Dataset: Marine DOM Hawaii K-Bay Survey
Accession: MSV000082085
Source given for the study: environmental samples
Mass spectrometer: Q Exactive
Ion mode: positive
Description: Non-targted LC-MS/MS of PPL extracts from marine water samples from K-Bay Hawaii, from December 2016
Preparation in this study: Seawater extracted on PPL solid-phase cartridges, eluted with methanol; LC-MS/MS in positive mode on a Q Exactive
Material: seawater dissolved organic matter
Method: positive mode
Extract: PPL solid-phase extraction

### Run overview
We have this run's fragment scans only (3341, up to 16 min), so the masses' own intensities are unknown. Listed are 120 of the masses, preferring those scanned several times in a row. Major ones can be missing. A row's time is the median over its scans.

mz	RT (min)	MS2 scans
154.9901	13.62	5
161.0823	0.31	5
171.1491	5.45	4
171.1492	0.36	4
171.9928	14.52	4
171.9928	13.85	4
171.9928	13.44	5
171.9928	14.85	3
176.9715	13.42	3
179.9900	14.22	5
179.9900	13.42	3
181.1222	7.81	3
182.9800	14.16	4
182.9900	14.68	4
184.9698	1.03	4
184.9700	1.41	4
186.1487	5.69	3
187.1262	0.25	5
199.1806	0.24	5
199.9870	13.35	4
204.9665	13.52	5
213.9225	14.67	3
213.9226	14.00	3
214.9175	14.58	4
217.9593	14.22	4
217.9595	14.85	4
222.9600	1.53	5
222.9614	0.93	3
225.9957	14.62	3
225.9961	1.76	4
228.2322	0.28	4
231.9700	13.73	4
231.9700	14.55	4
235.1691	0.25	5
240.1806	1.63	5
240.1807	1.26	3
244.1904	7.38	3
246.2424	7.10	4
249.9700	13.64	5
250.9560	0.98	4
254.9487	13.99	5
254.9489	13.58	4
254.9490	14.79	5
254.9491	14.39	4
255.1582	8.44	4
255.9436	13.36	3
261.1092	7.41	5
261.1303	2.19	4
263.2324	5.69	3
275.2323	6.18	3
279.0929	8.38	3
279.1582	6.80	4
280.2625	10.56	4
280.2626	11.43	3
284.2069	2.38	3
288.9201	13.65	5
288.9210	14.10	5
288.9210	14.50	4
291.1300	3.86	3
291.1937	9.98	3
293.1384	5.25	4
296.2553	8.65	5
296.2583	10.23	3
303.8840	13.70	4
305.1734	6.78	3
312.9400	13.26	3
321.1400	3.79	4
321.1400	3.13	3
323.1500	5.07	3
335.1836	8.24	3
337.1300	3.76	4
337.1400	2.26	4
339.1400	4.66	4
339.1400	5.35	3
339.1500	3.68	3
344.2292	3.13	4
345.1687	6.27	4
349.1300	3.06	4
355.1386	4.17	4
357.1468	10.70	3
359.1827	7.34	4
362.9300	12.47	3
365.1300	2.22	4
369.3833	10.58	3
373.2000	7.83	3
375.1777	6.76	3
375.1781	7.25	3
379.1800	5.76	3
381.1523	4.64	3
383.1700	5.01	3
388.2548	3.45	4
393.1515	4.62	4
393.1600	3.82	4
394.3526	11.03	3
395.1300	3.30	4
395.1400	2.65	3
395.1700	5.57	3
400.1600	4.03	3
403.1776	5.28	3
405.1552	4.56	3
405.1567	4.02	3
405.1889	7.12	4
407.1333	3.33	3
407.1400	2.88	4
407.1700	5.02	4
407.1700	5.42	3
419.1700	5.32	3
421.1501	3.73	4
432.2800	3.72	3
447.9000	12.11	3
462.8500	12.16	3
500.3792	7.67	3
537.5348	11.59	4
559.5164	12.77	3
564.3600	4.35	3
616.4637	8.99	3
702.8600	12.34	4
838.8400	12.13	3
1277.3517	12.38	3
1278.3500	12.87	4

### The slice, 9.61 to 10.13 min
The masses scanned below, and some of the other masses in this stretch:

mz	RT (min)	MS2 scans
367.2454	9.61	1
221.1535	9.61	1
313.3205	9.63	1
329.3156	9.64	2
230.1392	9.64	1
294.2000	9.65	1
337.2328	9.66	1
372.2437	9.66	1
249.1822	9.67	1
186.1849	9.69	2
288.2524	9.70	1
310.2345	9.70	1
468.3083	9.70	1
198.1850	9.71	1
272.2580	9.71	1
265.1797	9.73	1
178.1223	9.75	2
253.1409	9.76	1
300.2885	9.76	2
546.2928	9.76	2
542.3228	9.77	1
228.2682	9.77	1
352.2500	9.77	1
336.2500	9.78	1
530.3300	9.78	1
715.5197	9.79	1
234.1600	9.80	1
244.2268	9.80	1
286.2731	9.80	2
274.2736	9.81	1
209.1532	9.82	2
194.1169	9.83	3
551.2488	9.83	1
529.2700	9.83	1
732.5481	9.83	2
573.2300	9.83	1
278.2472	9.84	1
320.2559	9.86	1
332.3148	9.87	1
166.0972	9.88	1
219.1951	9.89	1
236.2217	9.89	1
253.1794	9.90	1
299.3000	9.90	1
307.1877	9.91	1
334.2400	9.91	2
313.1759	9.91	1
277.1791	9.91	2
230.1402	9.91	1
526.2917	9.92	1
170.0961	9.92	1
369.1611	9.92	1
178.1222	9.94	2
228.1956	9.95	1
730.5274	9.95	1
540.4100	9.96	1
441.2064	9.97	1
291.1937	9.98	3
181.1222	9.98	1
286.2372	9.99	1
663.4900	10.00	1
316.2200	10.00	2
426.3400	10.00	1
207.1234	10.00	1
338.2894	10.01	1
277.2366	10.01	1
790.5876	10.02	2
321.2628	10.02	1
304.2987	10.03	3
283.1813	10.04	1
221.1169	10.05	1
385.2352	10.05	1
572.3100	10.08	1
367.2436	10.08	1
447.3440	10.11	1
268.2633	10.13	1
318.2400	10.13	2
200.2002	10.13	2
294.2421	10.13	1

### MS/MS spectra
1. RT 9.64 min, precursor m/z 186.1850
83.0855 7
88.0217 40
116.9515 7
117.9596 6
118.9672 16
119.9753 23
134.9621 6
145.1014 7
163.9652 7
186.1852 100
Tentative composition C11H24NO+.

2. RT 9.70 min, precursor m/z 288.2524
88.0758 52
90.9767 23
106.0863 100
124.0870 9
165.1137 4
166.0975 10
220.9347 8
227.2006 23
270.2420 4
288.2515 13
Lauryl diethanolamide, CCCCCCCCCCCC(=O)N(CCO)CCO or a close isomer (C16H33NO3, [M+H]+). Class: Fatty Acyls.
Candidates for C16H33NO3 [M+H]+, with the chance of each:
  Lauryl diethanolamide, CCCCCCCCCCCC(=O)N(CCO)CCO (15%)
  none of these (85%)
Peaks:
  288.2515 = C16H34NO3+ (precursor)
  270.2420 = C16H32NO2+
  227.2006 = C14H27O2+
  106.0863 = C4H12NO2+
  88.0758 = C4H10NO+

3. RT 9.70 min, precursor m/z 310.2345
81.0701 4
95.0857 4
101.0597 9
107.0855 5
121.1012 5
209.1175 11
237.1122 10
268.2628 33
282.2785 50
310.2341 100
Appears at about the same time as scan 2, and the two masses fit one molecule, C16H33NO3, as [M+H]+ there and [M+Na]+ here. So this ion is probably C16H33NNaO3+.

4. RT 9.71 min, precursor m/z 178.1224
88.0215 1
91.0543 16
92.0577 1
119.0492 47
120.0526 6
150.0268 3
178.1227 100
The ion is C11H16NO+.
Peaks:
  178.1227 = C11H16NO+ (precursor)
  119.0492 = C8H7O+
  91.0543 = C7H7+

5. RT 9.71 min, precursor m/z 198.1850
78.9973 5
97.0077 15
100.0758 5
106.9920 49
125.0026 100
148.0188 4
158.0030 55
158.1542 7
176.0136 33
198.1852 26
The ion is C12H24NO+. This scan alone may not settle the call. Some main peaks are unassigned, so the spectrum may be mixed.

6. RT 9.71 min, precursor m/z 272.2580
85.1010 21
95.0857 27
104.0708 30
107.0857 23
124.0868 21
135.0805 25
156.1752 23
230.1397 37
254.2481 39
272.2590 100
Ion C16H34NO2+, likely [M+H]+ of C16H33NO2; structure open.
Peaks:
  272.2590 = C16H34NO2+ (precursor)
  254.2481 = C16H32NO+
  156.1752 = C10H22N+
  107.0857 = C8H11+
  104.0708 = C4H10NO2+
  95.0857 = C7H11+
  85.1010 = C6H13+

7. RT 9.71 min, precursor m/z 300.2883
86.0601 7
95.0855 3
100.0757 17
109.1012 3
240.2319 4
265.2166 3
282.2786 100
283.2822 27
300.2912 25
[M+H]+ of C18H37NO2. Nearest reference: SPB 18:1;O2; the fit is partial. Belongs to sphingoid base.
Peaks:
  300.2912 = C18H38NO2+ (precursor)
  282.2786 = C18H36NO+
  109.1012 = C8H13+
  95.0855 = C7H11+
  86.0601 = C4H8NO+

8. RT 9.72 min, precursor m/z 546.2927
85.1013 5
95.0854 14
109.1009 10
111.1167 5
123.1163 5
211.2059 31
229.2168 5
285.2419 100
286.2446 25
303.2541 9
Tentatively the lipid SQMG 14:0 (C23H44O11S, [M+NH4]+).
Peaks:
  303.2541 = C17H35O4+
  285.2419 = C17H33O3+
  229.2168 = C14H29O2+
  211.2059 = C14H27O+
  123.1163 = C9H15+
  111.1167 = C8H15+
  109.1009 = C8H13+
  95.0854 = C7H11+
  85.1013 = C6H13+

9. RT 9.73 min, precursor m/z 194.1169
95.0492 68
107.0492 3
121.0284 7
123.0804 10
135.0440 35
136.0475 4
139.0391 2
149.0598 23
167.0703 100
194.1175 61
The ion is C11H16NO2+.
Peaks:
  194.1175 = C11H16NO2+ (precursor)
  149.0598 = C9H9O2+
  135.0440 = C8H7O2+
  123.0804 = C8H11O+
  121.0284 = C7H5O2+
  95.0492 = C6H7O+

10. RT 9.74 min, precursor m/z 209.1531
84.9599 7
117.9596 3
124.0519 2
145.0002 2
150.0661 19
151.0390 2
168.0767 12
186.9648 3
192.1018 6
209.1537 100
The ion is C13H21O2+. This scan alone may not settle the call.

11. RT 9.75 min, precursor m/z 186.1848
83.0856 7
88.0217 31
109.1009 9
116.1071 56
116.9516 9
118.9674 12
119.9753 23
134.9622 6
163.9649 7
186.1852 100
Ion C11H24NO+, likely [M+H]+ of C11H23NO; structure open.

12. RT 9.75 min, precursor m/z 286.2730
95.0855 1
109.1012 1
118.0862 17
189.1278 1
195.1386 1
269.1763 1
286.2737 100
Ion C17H36NO2+, likely [M+H]+ of C17H35NO2; structure open. Class: Carboxylic acids and derivatives.
Peaks:
  286.2737 = C17H36NO2+ (precursor)
  118.0862 = C5H12NO2+
  109.1012 = C8H13+
  95.0855 = C7H11+

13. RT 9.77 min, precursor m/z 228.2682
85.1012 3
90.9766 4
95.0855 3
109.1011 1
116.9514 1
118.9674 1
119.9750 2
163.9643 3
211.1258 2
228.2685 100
Tentative composition C15H34N+.

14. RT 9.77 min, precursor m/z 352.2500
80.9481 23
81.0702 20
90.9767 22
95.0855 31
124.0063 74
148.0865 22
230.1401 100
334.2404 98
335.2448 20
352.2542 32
Tentative composition C20H34NO4+. This spectrum alone may not be enough to confirm it.

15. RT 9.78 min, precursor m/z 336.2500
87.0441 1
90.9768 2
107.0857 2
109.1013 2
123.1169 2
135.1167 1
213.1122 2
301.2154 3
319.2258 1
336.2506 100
Tentative composition C18H35NNaO3+.
Peaks:
  336.2506 = C18H35NNaO3+ (precursor)
  319.2258 = C18H32NaO3+
  135.1167 = C10H15+
  123.1169 = C9H15+
  109.1013 = C8H13+
  107.0857 = C8H11+
  87.0441 = C4H7O2+

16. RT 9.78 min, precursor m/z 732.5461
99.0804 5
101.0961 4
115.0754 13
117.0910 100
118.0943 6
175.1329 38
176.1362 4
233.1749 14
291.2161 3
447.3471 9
[M+NH4]+ of C36H74O13; best candidate, uncertain: PPG (12), CC(O)COC(C)COC(C)COC(C)COC(C)COC(C)COC(C)COC(C)COC(C)COC(C)COC(C)COC(C)CO. Class: Organooxygen compounds.
Candidates for C36H74O13 [M+NH4]+, with the chance of each:
  PPG (12), CC(O)COC(C)COC(C)COC(C)COC(C)COC(C)COC(C)COC(C)COC(C)COC(C)COC(C)COC(C)CO (68%)
  OCCCOCCCOCCCOCCCOCCCOCCCOCCCOCCCOCCCOCCCOCCCOCCCO (5%)
  none of these (27%)
Peaks:
  233.1749 = C12H25O4+
  175.1329 = C9H19O3+
  117.0910 = C6H13O2+
  115.0754 = C6H11O2+
  101.0961 = C6H13O+
  99.0804 = C6H11O+

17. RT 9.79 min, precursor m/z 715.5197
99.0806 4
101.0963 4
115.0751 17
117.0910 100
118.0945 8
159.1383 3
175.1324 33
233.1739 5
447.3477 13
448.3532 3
Elutes with scan 16, and the two masses fit one molecule, C36H74O13, as [M+NH4]+ there and [M+H]+ here. [M+H]+ of C36H74O13; best candidate, uncertain: PPG (12), CC(O)COC(C)COC(C)COC(C)COC(C)COC(C)COC(C)COC(C)COC(C)COC(C)COC(C)COC(C)CO. Class: Organooxygen compounds.
Candidates for C36H74O13 [M+H]+, with the chance of each:
  PPG (12), CC(O)COC(C)COC(C)COC(C)COC(C)COC(C)COC(C)COC(C)COC(C)COC(C)COC(C)COC(C)CO (68%)
  none of these (32%)
Peaks:
  233.1739 = C12H25O4+
  175.1324 = C9H19O3+
  117.0910 = C6H13O2+
  115.0751 = C6H11O2+
  101.0963 = C6H13O+
  99.0806 = C6H11O+

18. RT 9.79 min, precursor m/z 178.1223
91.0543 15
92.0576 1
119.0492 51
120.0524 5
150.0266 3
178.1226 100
The ion is C11H16NO+.
Candidates for C11H16NO [M]+, with the chance of each:
  trimethyl(phenacyl)azanium, C[N+](C)(C)CC(=O)c1ccccc1 (51%)
  none of these (49%)
Peaks:
  178.1226 = C11H16NO+ (precursor)
  119.0492 = C8H7O+
  91.0543 = C7H7+

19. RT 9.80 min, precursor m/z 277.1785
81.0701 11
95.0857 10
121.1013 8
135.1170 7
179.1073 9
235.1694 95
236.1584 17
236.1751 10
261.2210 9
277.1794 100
Tentative composition C17H25O3+.
Peaks:
  277.1794 = C17H25O3+ (precursor)
  235.1694 = C15H23O2+
  179.1073 = C11H15O2+
  135.1170 = C10H15+
  121.1013 = C9H13+
  95.0857 = C7H11+
  81.0701 = C6H9+

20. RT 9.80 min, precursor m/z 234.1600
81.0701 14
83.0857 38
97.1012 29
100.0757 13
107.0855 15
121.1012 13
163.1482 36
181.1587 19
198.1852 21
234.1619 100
By mass alone: 163.1482 C12H19+, 121.1012 C9H13+, 107.0855 C8H11+, 97.1012 C7H13+, 83.0857 C6H11+, 81.0701 C6H9+. Ranked ion formulas (unconfirmed): C13H20N3O+ 0.25. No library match.

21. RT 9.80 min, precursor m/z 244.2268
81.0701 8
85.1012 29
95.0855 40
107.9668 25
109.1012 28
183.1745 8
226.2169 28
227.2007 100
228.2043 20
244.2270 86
Tentatively N-lauroylethanolamine, CCCCCCCCCCCC(=O)NCCO or a related isomer (C14H29NO2, [M+H]+). Class: Organonitrogen compounds.
Peaks:
  244.2270 = C14H30NO2+ (precursor)
  227.2007 = C14H27O2+
  226.2169 = C14H28NO+
  183.1745 = C12H23O+
  109.1012 = C8H13+
  95.0855 = C7H11+
  85.1012 = C6H13+
  81.0701 = C6H9+

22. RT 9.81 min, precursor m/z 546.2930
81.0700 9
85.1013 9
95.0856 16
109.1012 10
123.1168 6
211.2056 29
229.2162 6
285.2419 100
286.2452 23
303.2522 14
Tentatively the lipid SQMG 14:0 (C23H44O11S, [M+NH4]+).
Peaks:
  303.2522 = C17H35O4+
  285.2419 = C17H33O3+
  229.2162 = C14H29O2+
  211.2056 = C14H27O+
  123.1168 = C9H15+
  109.1012 = C8H13+
  95.0856 = C7H11+
  85.1013 = C6H13+
  81.0700 = C6H9+

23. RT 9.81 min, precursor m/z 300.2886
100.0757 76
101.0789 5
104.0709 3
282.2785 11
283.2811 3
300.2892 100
Likely the lipid SPB 18:1;O2 (C18H37NO2, [M+H]+).
Peaks:
  300.2892 = C18H38NO2+ (precursor)
  282.2785 = C18H36NO+
  100.0757 = C5H10NO+

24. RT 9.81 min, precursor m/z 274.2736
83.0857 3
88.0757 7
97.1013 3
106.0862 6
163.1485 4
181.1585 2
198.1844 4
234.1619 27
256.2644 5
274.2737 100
The ion is C16H36NO2+.

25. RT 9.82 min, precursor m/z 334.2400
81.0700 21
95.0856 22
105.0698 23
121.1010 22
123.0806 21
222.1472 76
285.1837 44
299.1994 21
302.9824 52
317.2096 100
By mass alone: 121.1010 C9H13+, 105.0698 C8H9+, 95.0856 C7H11+, 81.0700 C6H9+. No confident formula. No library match.

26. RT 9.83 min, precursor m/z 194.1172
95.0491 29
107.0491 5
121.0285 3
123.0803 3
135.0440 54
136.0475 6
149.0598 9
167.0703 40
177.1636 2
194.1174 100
The ion is C11H16NO2+.
Peaks:
  194.1174 = C11H16NO2+ (precursor)
  149.0598 = C9H9O2+
  135.0440 = C8H7O2+
  123.0803 = C8H11O+
  121.0285 = C7H5O2+
  107.0491 = C7H7O+
  95.0491 = C6H7O+

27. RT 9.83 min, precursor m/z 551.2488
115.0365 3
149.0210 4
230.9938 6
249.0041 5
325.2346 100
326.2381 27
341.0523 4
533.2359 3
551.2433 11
Comes out with scan 8, and the two masses fit one molecule, C23H44O11S, as [M+NH4]+ there and [M+Na]+ here. Tentatively the lipid SQMG 14:0 (C23H44O11S, [M+Na]+).
Peaks:
  325.2346 = C17H34NaO4+

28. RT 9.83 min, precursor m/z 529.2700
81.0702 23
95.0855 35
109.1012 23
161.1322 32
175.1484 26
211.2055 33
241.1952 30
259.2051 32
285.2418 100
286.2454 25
Tentative composition C23H45O11S+. Another ion of the same compound would help confirm this.
Peaks:
  285.2418 = C17H33O3+
  259.2051 = C18H27O+
  241.1952 = C18H25+
  211.2055 = C14H27O+
  175.1484 = C13H19+
  161.1322 = C12H17+
  109.1012 = C8H13+
  95.0855 = C7H11+
  81.0702 = C6H9+

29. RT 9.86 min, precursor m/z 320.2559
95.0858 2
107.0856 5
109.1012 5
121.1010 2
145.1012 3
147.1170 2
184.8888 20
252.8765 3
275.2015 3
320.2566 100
By mass alone: 109.1012 C8H13+, 107.0856 C8H11+, 95.0858 C7H11+. No confident formula. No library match.

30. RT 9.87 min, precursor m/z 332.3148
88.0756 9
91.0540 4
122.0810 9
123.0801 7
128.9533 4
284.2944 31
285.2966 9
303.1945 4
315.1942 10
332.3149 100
By mass alone: 122.0810 C4H12NO3+, 91.0540 C7H7+, 88.0756 C4H10NO+. No confident formula. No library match.

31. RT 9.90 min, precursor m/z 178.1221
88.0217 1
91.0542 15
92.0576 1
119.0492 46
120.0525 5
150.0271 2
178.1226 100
The ion is C11H16NO+.
Peaks:
  178.1226 = C11H16NO+ (precursor)
  119.0492 = C8H7O+
  91.0542 = C7H7+

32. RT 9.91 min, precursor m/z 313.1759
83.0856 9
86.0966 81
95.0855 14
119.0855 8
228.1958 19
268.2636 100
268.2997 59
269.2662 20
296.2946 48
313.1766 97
By mass alone: 119.0855 C9H11+, 95.0855 C7H11+, 86.0966 C5H12N+, 83.0856 C6H11+. No confident formula. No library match.

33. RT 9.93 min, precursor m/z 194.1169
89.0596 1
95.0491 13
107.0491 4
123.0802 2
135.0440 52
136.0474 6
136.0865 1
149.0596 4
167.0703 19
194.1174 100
The ion is C11H16NO2+.
Peaks:
  194.1174 = C11H16NO2+ (precursor)
  149.0596 = C9H9O2+
  135.0440 = C8H7O2+
  107.0491 = C7H7O+
  95.0491 = C6H7O+

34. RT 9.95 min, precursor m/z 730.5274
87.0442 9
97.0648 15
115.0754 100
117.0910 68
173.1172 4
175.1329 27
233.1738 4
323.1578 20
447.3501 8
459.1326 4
Tentative composition C36H76NO13+.
Peaks:
  175.1329 = C9H19O3+
  117.0910 = C6H13O2+
  115.0754 = C6H11O2+
  97.0648 = C6H9O+
  87.0442 = C4H7O2+

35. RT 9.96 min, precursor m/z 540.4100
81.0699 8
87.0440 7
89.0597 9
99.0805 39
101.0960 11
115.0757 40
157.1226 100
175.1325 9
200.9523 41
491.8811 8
Tentative composition C27H58NO9+.
Peaks:
  175.1325 = C9H19O3+
  157.1226 = C9H17O2+
  115.0757 = C6H11O2+
  101.0960 = C6H13O+
  99.0805 = C6H11O+
  89.0597 = C4H9O2+
  87.0440 = C4H7O2+
  81.0699 = C6H9+

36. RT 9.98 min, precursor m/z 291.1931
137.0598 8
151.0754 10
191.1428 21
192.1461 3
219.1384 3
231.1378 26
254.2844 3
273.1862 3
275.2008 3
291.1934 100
The ion is C18H27O3+.
Peaks:
  291.1934 = C18H27O3+ (precursor)
  273.1862 = C18H25O2+
  231.1378 = C15H19O2+
  219.1384 = C14H19O2+
  191.1428 = C13H19O+
  151.0754 = C9H11O2+
  137.0598 = C8H9O2+

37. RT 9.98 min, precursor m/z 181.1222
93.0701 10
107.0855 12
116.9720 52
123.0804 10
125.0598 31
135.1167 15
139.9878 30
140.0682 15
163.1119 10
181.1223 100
Ion C11H17O2+, likely [M+H]+ of C11H16O2; structure open.
Peaks:
  181.1223 = C11H17O2+ (precursor)
  163.1119 = C11H15O+
  135.1167 = C10H15+
  125.0598 = C7H9O2+
  123.0804 = C8H11O+
  107.0855 = C8H11+
  93.0701 = C7H9+

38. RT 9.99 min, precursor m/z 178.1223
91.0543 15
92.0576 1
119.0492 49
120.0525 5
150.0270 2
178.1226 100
The ion is C11H16NO+.
Peaks:
  178.1226 = C11H16NO+ (precursor)
  119.0492 = C8H7O+
  91.0543 = C7H7+

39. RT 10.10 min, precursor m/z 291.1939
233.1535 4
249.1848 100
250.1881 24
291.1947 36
The ion is C18H27O3+.
Peaks:
  291.1947 = C18H27O3+ (precursor)
  249.1848 = C16H25O2+
  233.1535 = C15H21O2+

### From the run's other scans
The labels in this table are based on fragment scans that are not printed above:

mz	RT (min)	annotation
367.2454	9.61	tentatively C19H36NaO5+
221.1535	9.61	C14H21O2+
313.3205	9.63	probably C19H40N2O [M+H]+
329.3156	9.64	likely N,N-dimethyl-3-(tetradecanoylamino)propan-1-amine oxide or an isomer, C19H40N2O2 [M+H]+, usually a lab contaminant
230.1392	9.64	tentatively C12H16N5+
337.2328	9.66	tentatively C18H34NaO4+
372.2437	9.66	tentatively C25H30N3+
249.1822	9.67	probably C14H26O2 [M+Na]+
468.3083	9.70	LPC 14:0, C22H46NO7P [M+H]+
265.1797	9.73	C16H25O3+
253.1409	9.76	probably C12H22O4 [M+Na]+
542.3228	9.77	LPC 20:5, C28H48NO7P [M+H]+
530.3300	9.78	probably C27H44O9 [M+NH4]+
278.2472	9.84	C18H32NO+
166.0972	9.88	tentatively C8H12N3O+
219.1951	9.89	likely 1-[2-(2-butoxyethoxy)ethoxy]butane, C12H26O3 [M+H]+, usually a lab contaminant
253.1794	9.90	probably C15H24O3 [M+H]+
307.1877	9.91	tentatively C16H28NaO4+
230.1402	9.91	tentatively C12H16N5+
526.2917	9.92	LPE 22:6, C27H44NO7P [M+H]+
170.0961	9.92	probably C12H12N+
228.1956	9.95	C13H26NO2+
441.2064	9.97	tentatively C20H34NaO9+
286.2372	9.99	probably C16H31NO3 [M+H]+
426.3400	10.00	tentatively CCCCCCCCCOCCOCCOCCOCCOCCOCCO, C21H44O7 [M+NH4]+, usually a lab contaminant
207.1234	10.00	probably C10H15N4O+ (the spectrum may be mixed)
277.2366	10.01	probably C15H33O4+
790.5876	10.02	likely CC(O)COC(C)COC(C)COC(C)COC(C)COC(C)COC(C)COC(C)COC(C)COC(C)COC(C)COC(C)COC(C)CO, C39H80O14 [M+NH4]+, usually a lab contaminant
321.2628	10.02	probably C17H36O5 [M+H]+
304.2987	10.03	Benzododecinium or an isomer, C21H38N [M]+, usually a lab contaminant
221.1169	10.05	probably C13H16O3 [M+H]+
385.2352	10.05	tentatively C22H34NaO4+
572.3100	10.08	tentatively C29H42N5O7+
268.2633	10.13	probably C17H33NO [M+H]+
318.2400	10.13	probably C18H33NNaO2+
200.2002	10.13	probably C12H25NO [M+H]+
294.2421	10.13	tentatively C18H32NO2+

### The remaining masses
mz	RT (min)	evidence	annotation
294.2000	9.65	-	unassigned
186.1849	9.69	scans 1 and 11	probably C11H23NO [M+H]+
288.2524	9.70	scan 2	Lauryl diethanolamide or an isomer, C16H33NO3 [M+H]+, usually a lab contaminant
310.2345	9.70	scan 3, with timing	probably [M+Na]+ of the molecule that gives 288.2524 (Lauryl diethanolamide or an isomer), usually a lab contaminant
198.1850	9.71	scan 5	probably C12H24NO+ (the spectrum may be mixed)
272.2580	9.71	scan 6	probably C16H33NO2 [M+H]+
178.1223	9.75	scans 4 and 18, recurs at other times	C11H16NO+ (perhaps background, or a peak's tail)
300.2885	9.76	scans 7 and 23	likely SPB 18:1;O2, C18H37NO2 [M+H]+
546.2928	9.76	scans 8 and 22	tentatively SQMG 14:0, C23H44O11S [M+NH4]+
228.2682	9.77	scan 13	tentatively C15H34N+
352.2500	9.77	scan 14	tentatively C20H34NO4+
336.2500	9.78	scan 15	tentatively C18H35NNaO3+
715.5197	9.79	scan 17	tentatively PPG (12), C36H74O13 [M+H]+, usually a lab contaminant
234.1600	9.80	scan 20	unassigned
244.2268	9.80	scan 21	tentatively N-lauroylethanolamine or an isomer, C14H29NO2 [M+H]+
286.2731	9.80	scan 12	probably C17H35NO2 [M+H]+
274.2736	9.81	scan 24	probably C16H36NO2+
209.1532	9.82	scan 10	probably C13H21O2+
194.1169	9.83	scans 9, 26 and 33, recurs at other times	C11H16NO2+ (perhaps background, or a peak's tail)
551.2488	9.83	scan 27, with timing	probably [M+Na]+ of the molecule that gives 546.2928 (tentatively SQMG 14:0)
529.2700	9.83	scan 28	tentatively C23H45O11S+
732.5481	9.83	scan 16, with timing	probably [M+NH4]+ of the molecule that gives 715.5197 (tentatively PPG (12)), usually a lab contaminant
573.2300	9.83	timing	probably [M+2Na-H]+ of the molecule that gives 546.2928 (tentatively SQMG 14:0)
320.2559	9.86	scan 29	unassigned
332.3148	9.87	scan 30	unassigned
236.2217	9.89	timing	probably [M+NH4]+ of the molecule that gives 219.1951 (likely 1-[2-(2-butoxyethoxy)ethoxy]butane), usually a lab contaminant
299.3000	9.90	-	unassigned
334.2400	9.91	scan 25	unassigned
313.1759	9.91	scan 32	unassigned
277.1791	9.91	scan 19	tentatively C17H25O3+
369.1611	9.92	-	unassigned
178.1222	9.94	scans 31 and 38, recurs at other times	C11H16NO+ (perhaps background, or a peak's tail)
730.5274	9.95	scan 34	tentatively C36H76NO13+
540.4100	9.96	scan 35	tentatively C27H58NO9+
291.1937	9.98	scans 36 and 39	C18H27O3+
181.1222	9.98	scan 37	probably C11H16O2 [M+H]+
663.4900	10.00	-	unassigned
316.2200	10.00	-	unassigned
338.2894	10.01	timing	probably [M+NH4]+ of the molecule that gives 321.2628 (C17H36O5)
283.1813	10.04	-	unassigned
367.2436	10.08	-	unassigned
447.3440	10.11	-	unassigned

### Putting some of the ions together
- At 9.70 min, 2 masses probably come from one molecule, Lauryl diethanolamide or an isomer (C16H33NO3), usually a lab contaminant: 288.2524 [M+H]+ and 310.2345 [M+Na]+.
- At 9.76 min, 3 masses probably come from one molecule, tentatively SQMG 14:0 (C23H44O11S): 546.2928 [M+NH4]+, 551.2488 [M+Na]+ and 573.2300 [M+2Na-H]+.
- At 9.79 min, 2 masses probably come from one molecule, tentatively PPG (12) (C36H74O13), usually a lab contaminant: 715.5197 [M+H]+ and 732.5481 [M+NH4]+.
- At 9.89 min, 2 masses probably come from one molecule, likely 1-[2-(2-butoxyethoxy)ethoxy]butane (C12H26O3), usually a lab contaminant: 219.1951 [M+H]+ and 236.2217 [M+NH4]+.
- At 10.02 min, 2 masses probably come from one molecule, C17H36O5: 321.2628 [M+H]+ and 338.2894 [M+NH4]+.